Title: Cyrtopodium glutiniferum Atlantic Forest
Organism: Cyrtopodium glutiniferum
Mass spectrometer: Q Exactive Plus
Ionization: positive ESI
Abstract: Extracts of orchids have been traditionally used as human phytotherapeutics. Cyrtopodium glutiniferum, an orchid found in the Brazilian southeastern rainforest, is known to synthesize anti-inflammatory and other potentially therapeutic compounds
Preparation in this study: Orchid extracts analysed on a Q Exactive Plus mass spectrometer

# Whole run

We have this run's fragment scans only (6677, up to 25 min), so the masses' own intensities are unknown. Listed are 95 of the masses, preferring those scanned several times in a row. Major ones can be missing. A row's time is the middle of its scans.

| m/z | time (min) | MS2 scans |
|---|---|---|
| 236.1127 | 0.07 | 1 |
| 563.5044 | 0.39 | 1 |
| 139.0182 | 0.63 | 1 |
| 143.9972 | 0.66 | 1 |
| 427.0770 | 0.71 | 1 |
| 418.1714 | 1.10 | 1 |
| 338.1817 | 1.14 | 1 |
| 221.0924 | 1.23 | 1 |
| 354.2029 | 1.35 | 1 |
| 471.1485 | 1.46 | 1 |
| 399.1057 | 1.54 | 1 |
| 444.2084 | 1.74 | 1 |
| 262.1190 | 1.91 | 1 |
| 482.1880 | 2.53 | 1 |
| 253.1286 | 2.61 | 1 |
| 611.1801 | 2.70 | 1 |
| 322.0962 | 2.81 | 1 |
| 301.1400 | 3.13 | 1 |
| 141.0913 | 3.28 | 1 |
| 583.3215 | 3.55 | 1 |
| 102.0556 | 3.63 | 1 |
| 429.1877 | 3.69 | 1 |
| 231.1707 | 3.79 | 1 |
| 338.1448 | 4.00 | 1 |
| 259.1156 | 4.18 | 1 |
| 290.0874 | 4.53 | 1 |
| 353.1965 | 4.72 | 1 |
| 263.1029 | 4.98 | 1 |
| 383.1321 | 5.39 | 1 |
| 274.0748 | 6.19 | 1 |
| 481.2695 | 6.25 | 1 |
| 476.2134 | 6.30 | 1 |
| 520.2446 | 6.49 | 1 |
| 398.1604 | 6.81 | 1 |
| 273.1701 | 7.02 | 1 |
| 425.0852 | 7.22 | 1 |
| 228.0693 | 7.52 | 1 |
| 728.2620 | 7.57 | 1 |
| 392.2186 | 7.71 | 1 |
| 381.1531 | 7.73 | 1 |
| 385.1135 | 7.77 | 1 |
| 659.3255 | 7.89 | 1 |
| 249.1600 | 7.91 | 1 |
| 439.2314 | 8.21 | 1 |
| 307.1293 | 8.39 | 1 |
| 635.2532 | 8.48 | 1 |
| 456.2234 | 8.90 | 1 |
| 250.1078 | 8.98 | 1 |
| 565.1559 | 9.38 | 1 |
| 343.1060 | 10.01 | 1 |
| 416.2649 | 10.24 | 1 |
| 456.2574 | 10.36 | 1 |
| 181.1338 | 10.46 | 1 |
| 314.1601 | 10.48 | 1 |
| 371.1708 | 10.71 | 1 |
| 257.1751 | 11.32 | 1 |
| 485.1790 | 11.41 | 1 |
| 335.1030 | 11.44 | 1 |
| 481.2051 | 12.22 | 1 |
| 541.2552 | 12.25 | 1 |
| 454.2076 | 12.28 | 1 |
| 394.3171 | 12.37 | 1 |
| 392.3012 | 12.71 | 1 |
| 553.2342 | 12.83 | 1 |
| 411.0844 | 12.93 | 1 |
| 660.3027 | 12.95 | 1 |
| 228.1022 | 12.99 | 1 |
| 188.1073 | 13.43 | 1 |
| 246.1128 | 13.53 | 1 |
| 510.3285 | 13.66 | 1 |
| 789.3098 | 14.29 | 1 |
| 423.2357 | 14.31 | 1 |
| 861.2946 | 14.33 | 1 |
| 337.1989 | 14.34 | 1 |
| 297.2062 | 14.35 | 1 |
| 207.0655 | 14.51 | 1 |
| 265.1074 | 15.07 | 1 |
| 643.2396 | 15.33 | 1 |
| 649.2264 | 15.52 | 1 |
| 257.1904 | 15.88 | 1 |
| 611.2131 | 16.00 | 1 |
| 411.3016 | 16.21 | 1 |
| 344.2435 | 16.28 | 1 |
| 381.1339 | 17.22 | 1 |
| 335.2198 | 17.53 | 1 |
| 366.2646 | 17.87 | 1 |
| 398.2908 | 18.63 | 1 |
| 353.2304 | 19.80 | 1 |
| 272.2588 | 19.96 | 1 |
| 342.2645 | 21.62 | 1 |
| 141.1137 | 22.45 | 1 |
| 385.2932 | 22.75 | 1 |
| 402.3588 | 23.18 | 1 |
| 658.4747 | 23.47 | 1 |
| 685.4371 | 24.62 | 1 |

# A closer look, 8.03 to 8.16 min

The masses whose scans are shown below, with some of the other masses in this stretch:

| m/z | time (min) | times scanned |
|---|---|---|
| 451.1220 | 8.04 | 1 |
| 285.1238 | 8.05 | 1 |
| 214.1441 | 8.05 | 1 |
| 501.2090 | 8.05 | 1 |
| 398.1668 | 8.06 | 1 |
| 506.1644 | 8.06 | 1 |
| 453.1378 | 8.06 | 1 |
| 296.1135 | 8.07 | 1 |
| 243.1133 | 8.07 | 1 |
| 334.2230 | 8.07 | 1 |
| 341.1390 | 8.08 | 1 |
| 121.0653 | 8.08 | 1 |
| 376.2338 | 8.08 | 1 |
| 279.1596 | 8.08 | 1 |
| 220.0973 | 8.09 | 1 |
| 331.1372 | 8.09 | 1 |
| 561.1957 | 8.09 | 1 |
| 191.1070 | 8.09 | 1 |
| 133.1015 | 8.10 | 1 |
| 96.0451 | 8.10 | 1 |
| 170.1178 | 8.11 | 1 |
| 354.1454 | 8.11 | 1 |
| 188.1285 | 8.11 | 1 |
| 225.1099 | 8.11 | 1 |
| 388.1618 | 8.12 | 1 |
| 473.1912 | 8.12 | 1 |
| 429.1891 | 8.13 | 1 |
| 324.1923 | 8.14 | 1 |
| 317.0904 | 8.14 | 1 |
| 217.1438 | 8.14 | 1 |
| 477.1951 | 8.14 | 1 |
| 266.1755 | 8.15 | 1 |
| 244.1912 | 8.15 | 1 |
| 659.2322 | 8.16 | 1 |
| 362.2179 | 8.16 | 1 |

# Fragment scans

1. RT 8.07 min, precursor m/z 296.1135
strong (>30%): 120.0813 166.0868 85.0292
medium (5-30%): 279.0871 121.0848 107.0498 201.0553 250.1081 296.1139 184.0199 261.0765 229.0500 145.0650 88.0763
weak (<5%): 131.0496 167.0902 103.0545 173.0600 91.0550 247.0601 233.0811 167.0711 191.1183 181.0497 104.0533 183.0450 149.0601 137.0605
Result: The ion is C14H18NO6+. (p = 1.00). Class: Carboxylic acids and derivatives.
Peak formulas, by exact mass:
85.0292 C4H5O2+
88.0763 C4H10NO+
107.0498 C7H7O+ (C7H11NO5 lost)
120.0813 C8H10N+ (C6H8O6 lost)
131.0496 C9H7O+ (C5H11NO5 lost)
145.0650 C10H9O+ (C4H9NO5 lost)
166.0868 C9H12NO2+ (C5H6O4 lost)
201.0553 C12H9O3+
229.0500 C13H9O4+
250.1081 C13H16NO4+ (CH2O2 lost)
261.0765 C14H13O5+ (H2O + NH3 lost)
279.0871 C14H15O6+ (NH3 lost)
296.1139 C14H18NO6+ precursor

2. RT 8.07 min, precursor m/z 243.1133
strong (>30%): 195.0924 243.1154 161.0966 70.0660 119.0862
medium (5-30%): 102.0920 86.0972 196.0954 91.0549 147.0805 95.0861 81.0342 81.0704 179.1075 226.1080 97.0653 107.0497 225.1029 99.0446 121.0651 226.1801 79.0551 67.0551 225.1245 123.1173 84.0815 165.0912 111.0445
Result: The ion is C14H15N2O2+. (p = 0.90).
Peak formulas, by exact mass:
67.0551 C5H7+ (C9H8N2O2 lost)
70.0660 C4H8N+ (C10H7NO2 lost)
79.0551 C6H7+ (C8H8N2O2 lost)
81.0342 C5H5O+ (C9H10N2O lost)
81.0704 C6H9+ (C8H6N2O2 lost)
84.0815 C5H10N+ (C9H5NO2 lost)
91.0549 C7H7+ (C7H8N2O2 lost)
95.0861 C7H11+ (C7H4N2O2 lost)
97.0653 C6H9O+ (C8H6N2O lost)
99.0446 C5H7O2+ (C9H8N2 lost)
107.0497 C7H7O+ (C7H8N2O lost)
111.0445 C6H7O2+ (C8H8N2 lost)
119.0862 C9H11+ (C5H4N2O2 lost)
121.0651 C8H9O+ (C6H6N2O lost)
147.0805 C10H11O+ (C4H4N2O lost)
161.0966 C11H13O+ (C3H2N2O lost)
165.0912 C10H13O2+ (C4H2N2 lost)
195.0924 C13H11N2+ (CH4O2 lost)
225.1029 C14H13N2O+ (H2O lost)
243.1154 C14H15N2O2+ precursor

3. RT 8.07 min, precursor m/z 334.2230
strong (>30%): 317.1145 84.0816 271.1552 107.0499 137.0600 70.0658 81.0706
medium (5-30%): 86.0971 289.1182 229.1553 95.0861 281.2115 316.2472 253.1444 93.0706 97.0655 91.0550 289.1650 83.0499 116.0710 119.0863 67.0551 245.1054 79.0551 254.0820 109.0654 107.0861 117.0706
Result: Best ion formula, uncertain: C16H32NO6+. This scan alone may not settle the call. (p = 0.82).
Peak formulas, by exact mass:
67.0551 C5H7+
70.0658 C4H8N+
79.0551 C6H7+
81.0706 C6H9+
83.0499 C5H7O+
84.0816 C5H10N+
86.0971 C5H12N+
91.0550 C7H7+
93.0706 C7H9+
95.0861 C7H11+
97.0655 C6H9O+
107.0499 C7H7O+
107.0861 C8H11+
109.0654 C7H9O+
116.0710 C5H10NO2+
117.0706 C9H9+
119.0863 C9H11+
137.0600 C8H9O2+
253.1444 C14H21O4+
271.1552 C14H23O5+

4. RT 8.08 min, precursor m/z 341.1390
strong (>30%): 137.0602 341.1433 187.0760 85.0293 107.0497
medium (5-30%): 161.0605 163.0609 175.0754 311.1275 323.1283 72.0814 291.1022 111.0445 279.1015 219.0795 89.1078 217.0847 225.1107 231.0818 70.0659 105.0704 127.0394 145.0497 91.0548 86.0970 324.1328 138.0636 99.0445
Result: The ion is C20H21O5+. (p = 0.99).
Peak formulas, by exact mass:
85.0293 C4H5O2+
91.0548 C7H7+
99.0445 C5H7O2+
105.0704 C8H9+
107.0497 C7H7O+
111.0445 C6H7O2+
127.0394 C6H7O3+
137.0602 C8H9O2+
145.0497 C6H9O4+ (C14H12O lost)
161.0605 C10H9O2+ (C10H12O3 lost)
163.0609 C6H11O5+ (C14H10 lost)
175.0754 C11H11O2+ (C9H10O3 lost)
187.0760 C12H11O2+ (C8H10O3 lost)
231.0818 C17H11O+
291.1022 C19H15O3+
341.1433 C20H21O5+ precursor

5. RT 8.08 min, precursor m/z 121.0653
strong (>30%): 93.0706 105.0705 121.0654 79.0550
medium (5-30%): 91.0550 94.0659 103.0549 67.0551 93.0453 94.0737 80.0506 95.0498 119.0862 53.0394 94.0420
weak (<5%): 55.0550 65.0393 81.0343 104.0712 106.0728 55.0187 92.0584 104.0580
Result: The ion is C8H9O+. (p = 1.00).
Peak formulas, by exact mass:
53.0394 C4H5+ (C4H4O lost)
55.0550 C4H7+ (C4H2O lost)
65.0393 C5H5+ (C3H4O lost)
67.0551 C5H7+ (C3H2O lost)
79.0550 C6H7+ (C2H2O lost)
91.0550 C7H7+ (CH2O lost)
93.0706 C7H9+ (CO lost)
95.0498 C6H7O+ (C2H2 lost)
103.0549 C8H7+ (H2O lost)
121.0654 C8H9O+ precursor

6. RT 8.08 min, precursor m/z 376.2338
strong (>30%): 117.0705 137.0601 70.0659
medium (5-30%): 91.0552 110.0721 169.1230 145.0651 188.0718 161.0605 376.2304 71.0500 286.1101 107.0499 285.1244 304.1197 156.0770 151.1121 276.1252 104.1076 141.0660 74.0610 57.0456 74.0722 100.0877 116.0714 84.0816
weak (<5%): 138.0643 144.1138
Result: Best ion formula, uncertain: C18H34NO7+. Another ion of the same compound would help confirm this. (p = 0.76).
Peak formulas, by exact mass:
70.0659 C4H8N+
71.0500 C4H7O+
74.0610 C3H8NO+
84.0816 C5H10N+
91.0552 C7H7+
104.1076 C5H14NO+
107.0499 C7H7O+
116.0714 C5H10NO2+
117.0705 C9H9+
137.0601 C8H9O2+
145.0651 C10H9O+
151.1121 C10H15O+
161.0605 C10H9O2+
169.1230 C10H17O2+
188.0718 C11H10NO2+

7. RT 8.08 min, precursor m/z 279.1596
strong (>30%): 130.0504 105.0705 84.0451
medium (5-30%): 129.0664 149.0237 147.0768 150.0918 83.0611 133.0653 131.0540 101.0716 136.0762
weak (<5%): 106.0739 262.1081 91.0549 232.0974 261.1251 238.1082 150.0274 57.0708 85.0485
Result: Best ion formula, uncertain: C16H23O4+. Much of the strong signal is not assigned to this ion.

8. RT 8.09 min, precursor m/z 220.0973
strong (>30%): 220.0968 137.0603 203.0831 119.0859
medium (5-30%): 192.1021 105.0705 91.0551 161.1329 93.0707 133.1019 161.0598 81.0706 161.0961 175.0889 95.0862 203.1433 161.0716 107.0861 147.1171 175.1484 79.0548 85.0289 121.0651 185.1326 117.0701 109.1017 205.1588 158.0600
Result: Neutral losses: CO to 192.1021, C5H7NO3 to 91.0551. By mass alone: 133.1019 C10H13+, 121.0651 C8H9O+, 119.0859 C9H11+, 117.0701 C9H9+, 109.1017 C8H13+, 107.0861 C8H11+, 105.0705 C8H9+, 95.0862 C7H11+, 93.0707 C7H9+, 91.0551 C7H7+, 85.0289 C4H5O2+, 81.0706 C6H9+, 79.0548 C6H7+. No formula scored well. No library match.

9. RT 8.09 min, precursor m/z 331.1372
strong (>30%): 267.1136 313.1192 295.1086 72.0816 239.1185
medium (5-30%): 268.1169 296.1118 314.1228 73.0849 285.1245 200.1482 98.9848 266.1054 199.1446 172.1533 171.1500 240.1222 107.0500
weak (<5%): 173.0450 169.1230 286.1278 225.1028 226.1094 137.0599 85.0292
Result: By mass alone: 107.0500 C7H7O+, 72.0816 C4H10N+. No formula scored well. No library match.

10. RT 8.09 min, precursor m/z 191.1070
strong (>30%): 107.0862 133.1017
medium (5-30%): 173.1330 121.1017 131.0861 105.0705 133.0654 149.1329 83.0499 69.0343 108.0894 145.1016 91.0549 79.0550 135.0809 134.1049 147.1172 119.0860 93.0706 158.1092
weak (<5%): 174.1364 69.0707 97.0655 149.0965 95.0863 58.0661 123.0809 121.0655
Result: The ion is C12H15O2+. (p = 1.00).
Peak formulas, by exact mass:
69.0343 C4H5O+ (C8H10O lost)
79.0550 C6H7+ (C6H8O2 lost)
83.0499 C5H7O+ (C7H8O lost)
91.0549 C7H7+ (C5H8O2 lost)
93.0706 C7H9+ (C5H6O2 lost)
105.0705 C8H9+ (C4H6O2 lost)
107.0862 C8H11+ (C4H4O2 lost)
119.0860 C9H11+ (C3H4O2 lost)
121.1017 C9H13+ (C3H2O2 lost)
131.0861 C10H11+ (C2H4O2 lost)
133.0654 C9H9O+ (C3H6O lost)
133.1017 C10H13+ (C2H2O2 lost)
135.0809 C9H11O+ (C3H4O lost)
145.1016 C11H13+ (CH2O2 lost)
147.1172 C11H15+ (CO2 lost)

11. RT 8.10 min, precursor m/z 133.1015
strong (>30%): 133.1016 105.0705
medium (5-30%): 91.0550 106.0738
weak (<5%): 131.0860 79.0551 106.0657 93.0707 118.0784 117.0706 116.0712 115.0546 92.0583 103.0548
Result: The ion is C10H13+. (p = 1.00).
Peak formulas, by exact mass:
79.0551 C6H7+ (C4H6 lost)
91.0550 C7H7+ (C3H6 lost)
93.0707 C7H9+ (C3H4 lost)
105.0705 C8H9+ (C2H4 lost)
117.0706 C9H9+ (CH4 lost)
133.1016 C10H13+ precursor

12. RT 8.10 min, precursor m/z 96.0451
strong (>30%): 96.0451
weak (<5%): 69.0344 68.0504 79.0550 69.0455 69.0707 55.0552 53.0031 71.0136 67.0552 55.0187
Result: Best ion formula, uncertain: C5H6NO+. (p = 0.57).
Peak formulas, by exact mass:
53.0031 C3HO+ (C2H5N lost)
55.0187 C3H3O+ (C2H3N lost)
68.0504 C4H6N+ (CO lost)
69.0344 C4H5O+ (HCN lost)
96.0451 C5H6NO+ precursor

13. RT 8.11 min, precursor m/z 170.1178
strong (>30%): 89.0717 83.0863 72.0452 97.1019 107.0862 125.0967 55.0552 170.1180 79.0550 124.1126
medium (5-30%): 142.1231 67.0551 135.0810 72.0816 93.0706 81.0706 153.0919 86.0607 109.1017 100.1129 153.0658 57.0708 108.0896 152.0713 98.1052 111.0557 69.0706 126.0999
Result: The ion is C9H16NO2+. (p = 1.00).
Peak formulas, by exact mass:
55.0552 C4H7+ (C5H9NO2 lost)
57.0708 C4H9+ (C5H7NO2 lost)
67.0551 C5H7+ (C4H9NO2 lost)
69.0706 C5H9+ (C4H7NO2 lost)
72.0452 C3H6NO+ (C6H10O lost)
72.0816 C4H10N+ (C5H6O2 lost)
79.0550 C6H7+ (C3H9NO2 lost)
81.0706 C6H9+ (C3H7NO2 lost)
83.0863 C6H11+ (C3H5NO2 lost)
86.0607 C4H8NO+ (C5H8O lost)
93.0706 C7H9+ (C2H7NO2 lost)
97.1019 C7H13+ (C2H3NO2 lost)
100.1129 C6H14N+ (C3H2O2 lost)
107.0862 C8H11+ (CH5NO2 lost)
109.1017 C8H13+ (CH3NO2 lost)
124.1126 C8H14N+ (CH2O2 lost)
125.0967 C8H13O+ (CH3NO lost)
135.0810 C9H11O+ (H2O + NH3 lost)
142.1231 C8H16NO+ (CO lost)
153.0919 C9H13O2+ (NH3 lost)
170.1180 C9H16NO2+ precursor

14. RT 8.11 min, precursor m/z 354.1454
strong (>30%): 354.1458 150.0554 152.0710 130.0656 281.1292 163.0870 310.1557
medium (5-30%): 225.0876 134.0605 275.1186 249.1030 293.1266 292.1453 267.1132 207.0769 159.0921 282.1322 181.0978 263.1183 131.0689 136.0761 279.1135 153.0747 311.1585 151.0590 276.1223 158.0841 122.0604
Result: Likely formula C19H19N3O4 ([M+H]+, ion C19H20N3O4+). (p = 0.86).
Peak formulas, by exact mass:
122.0604 C7H8NO+
130.0656 C9H8N+
134.0605 C8H8NO+
136.0761 C8H10NO+
150.0554 C8H8NO2+
152.0710 C8H10NO2+
159.0921 C10H11N2+ (C9H9NO4 lost)
163.0870 C9H11N2O+ (C10H9NO3 lost)
181.0978 C9H13N2O2+ (C10H7NO2 lost)
207.0769 C10H11N2O3+ (C9H9NO lost)
225.0876 C10H13N2O4+ (C9H7N lost)
249.1030 C16H13N2O+ (C3H7NO3 lost)
263.1183 C17H15N2O+ (C2H5NO3 lost)
275.1186 C18H15N2O+ (CH5NO3 lost)
279.1135 C17H15N2O2+ (C2H5NO2 lost)
281.1292 C17H17N2O2+ (C2H3NO2 lost)
292.1453 C18H18N3O+ (CH2O3 lost)
310.1557 C18H20N3O2+ (CO2 lost)
354.1458 C19H20N3O4+ precursor
Chance of each structure for C19H19N3O4 [M+H]+:
Cc1ncc(CO)c(C2NC(C(=O)O)Cc3c2[nH]c2ccccc32)c1O 0.46
Cc1ncc(CO)c(C=NC(Cc2c[nH]c3ccccc23)C(=O)O)c1O 0.09
O=C(O)C1=CC(=CC=NC(Cc2c[nH]c3ccccc23)C(=O)O)CCN1 0.03
other 0.42

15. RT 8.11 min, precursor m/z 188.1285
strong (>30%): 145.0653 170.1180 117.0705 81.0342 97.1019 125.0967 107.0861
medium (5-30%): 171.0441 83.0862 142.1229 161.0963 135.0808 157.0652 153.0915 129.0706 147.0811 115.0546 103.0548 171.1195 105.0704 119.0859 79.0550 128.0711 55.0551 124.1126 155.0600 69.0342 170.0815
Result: The ion is C9H18NO3+. (p = 0.94).
Peak formulas, by exact mass:
55.0551 C4H7+ (C5H11NO3 lost)
69.0342 C4H5O+ (C5H13NO2 lost)
79.0550 C6H7+
81.0342 C5H5O+
83.0862 C6H11+ (C3H7NO3 lost)
97.1019 C7H13+ (C2H5NO3 lost)
103.0548 C8H7+
105.0704 C8H9+
107.0861 C8H11+
117.0705 C9H9+
124.1126 C8H14N+ (CH2O2 + H2O lost)
125.0967 C8H13O+ (CH5NO2 lost)
128.0711 C6H10NO2+ (C3H8O lost)
135.0808 C9H11O+ (2 H2O + NH3 lost)
142.1229 C8H16NO+ (CH2O2 lost)
153.0915 C9H13O2+ (H2O + NH3 lost)
170.1180 C9H16NO2+ (H2O lost)

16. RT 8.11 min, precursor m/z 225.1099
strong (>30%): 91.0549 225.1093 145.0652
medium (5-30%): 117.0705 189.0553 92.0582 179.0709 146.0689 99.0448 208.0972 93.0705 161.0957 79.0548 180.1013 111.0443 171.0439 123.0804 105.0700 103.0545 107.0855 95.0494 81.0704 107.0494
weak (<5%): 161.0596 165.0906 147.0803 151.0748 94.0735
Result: By mass alone: 99.0448 C5H7O2+, 81.0704 C6H9+. No formula scored well. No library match.

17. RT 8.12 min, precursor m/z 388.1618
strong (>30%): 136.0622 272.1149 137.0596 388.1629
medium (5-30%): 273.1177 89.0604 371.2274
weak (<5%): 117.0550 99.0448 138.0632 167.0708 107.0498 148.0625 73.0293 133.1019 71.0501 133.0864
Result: By mass alone: 136.0622 C5H6N5+, 89.0604 C4H9O2+. No formula scored well. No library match. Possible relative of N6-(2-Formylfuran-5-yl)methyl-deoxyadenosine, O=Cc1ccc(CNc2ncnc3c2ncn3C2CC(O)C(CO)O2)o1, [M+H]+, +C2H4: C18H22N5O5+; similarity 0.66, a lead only.

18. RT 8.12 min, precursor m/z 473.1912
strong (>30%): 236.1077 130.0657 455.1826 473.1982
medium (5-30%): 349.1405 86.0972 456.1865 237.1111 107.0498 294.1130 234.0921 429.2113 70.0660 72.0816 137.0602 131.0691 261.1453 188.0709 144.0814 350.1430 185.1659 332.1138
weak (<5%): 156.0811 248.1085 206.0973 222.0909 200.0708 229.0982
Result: Neutral losses: H2O to 455.1826. By mass alone: 144.0814 C10H10N+, 130.0657 C9H8N+, 107.0498 C7H7O+, 86.0972 C5H12N+, 72.0816 C4H10N+, 70.0660 C4H8N+. No formula scored well. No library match.

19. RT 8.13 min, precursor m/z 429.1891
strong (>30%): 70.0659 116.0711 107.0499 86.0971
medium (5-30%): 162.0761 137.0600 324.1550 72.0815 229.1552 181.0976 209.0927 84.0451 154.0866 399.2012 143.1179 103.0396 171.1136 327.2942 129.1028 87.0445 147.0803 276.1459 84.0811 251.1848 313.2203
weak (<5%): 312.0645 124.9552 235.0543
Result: By mass alone: 171.1136 C8H15N2O2+, 129.1028 C6H13N2O+, 116.0711 C5H10NO2+, 107.0499 C7H7O+, 103.0396 C4H7O3+, 87.0445 C4H7O2+, 86.0971 C5H12N+, 84.0811 C5H10N+, 84.0451 C4H6NO+, 72.0815 C4H10N+, 70.0659 C4H8N+. Ranked ion formulas (unconfirmed): C20H25N6O5+ 0.28. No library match.

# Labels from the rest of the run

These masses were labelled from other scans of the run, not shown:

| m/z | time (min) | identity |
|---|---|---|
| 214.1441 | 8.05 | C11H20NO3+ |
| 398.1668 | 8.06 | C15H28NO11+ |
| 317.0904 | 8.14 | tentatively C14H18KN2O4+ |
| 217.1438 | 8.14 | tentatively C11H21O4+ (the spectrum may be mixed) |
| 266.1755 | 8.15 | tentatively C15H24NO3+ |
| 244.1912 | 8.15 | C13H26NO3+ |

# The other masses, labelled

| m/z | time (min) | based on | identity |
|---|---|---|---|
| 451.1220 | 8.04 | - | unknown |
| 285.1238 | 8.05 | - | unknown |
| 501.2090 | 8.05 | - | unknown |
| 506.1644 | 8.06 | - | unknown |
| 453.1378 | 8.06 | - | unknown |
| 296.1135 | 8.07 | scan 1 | C14H18NO6+ |
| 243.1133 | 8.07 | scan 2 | C14H15N2O2+ |
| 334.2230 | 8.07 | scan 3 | tentatively C16H32NO6+ |
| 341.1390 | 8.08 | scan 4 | C20H21O5+ |
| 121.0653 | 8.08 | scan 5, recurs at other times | C8H9O+ (perhaps background, or a peak's tail) |
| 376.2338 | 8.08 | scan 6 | tentatively C18H34NO7+ |
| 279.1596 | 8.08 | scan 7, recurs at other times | tentatively C16H23O4+ (the spectrum may be mixed) (perhaps background, or a peak's tail) |
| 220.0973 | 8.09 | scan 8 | unknown |
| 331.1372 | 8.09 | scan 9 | unknown |
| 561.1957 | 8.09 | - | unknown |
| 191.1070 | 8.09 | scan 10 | C12H15O2+ |
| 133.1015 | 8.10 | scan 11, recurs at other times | C10H13+ (perhaps background, or a peak's tail) |
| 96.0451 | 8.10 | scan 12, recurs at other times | tentatively C5H6NO+ (perhaps background, or a peak's tail) |
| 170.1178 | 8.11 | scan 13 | C9H16NO2+ |
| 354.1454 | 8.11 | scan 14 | probably C19H19N3O4 [M+H]+ |
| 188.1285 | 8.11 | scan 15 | C9H18NO3+ |
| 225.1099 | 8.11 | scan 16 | unknown |
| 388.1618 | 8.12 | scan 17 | unknown |
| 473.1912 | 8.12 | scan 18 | unknown |
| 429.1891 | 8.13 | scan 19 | unknown |
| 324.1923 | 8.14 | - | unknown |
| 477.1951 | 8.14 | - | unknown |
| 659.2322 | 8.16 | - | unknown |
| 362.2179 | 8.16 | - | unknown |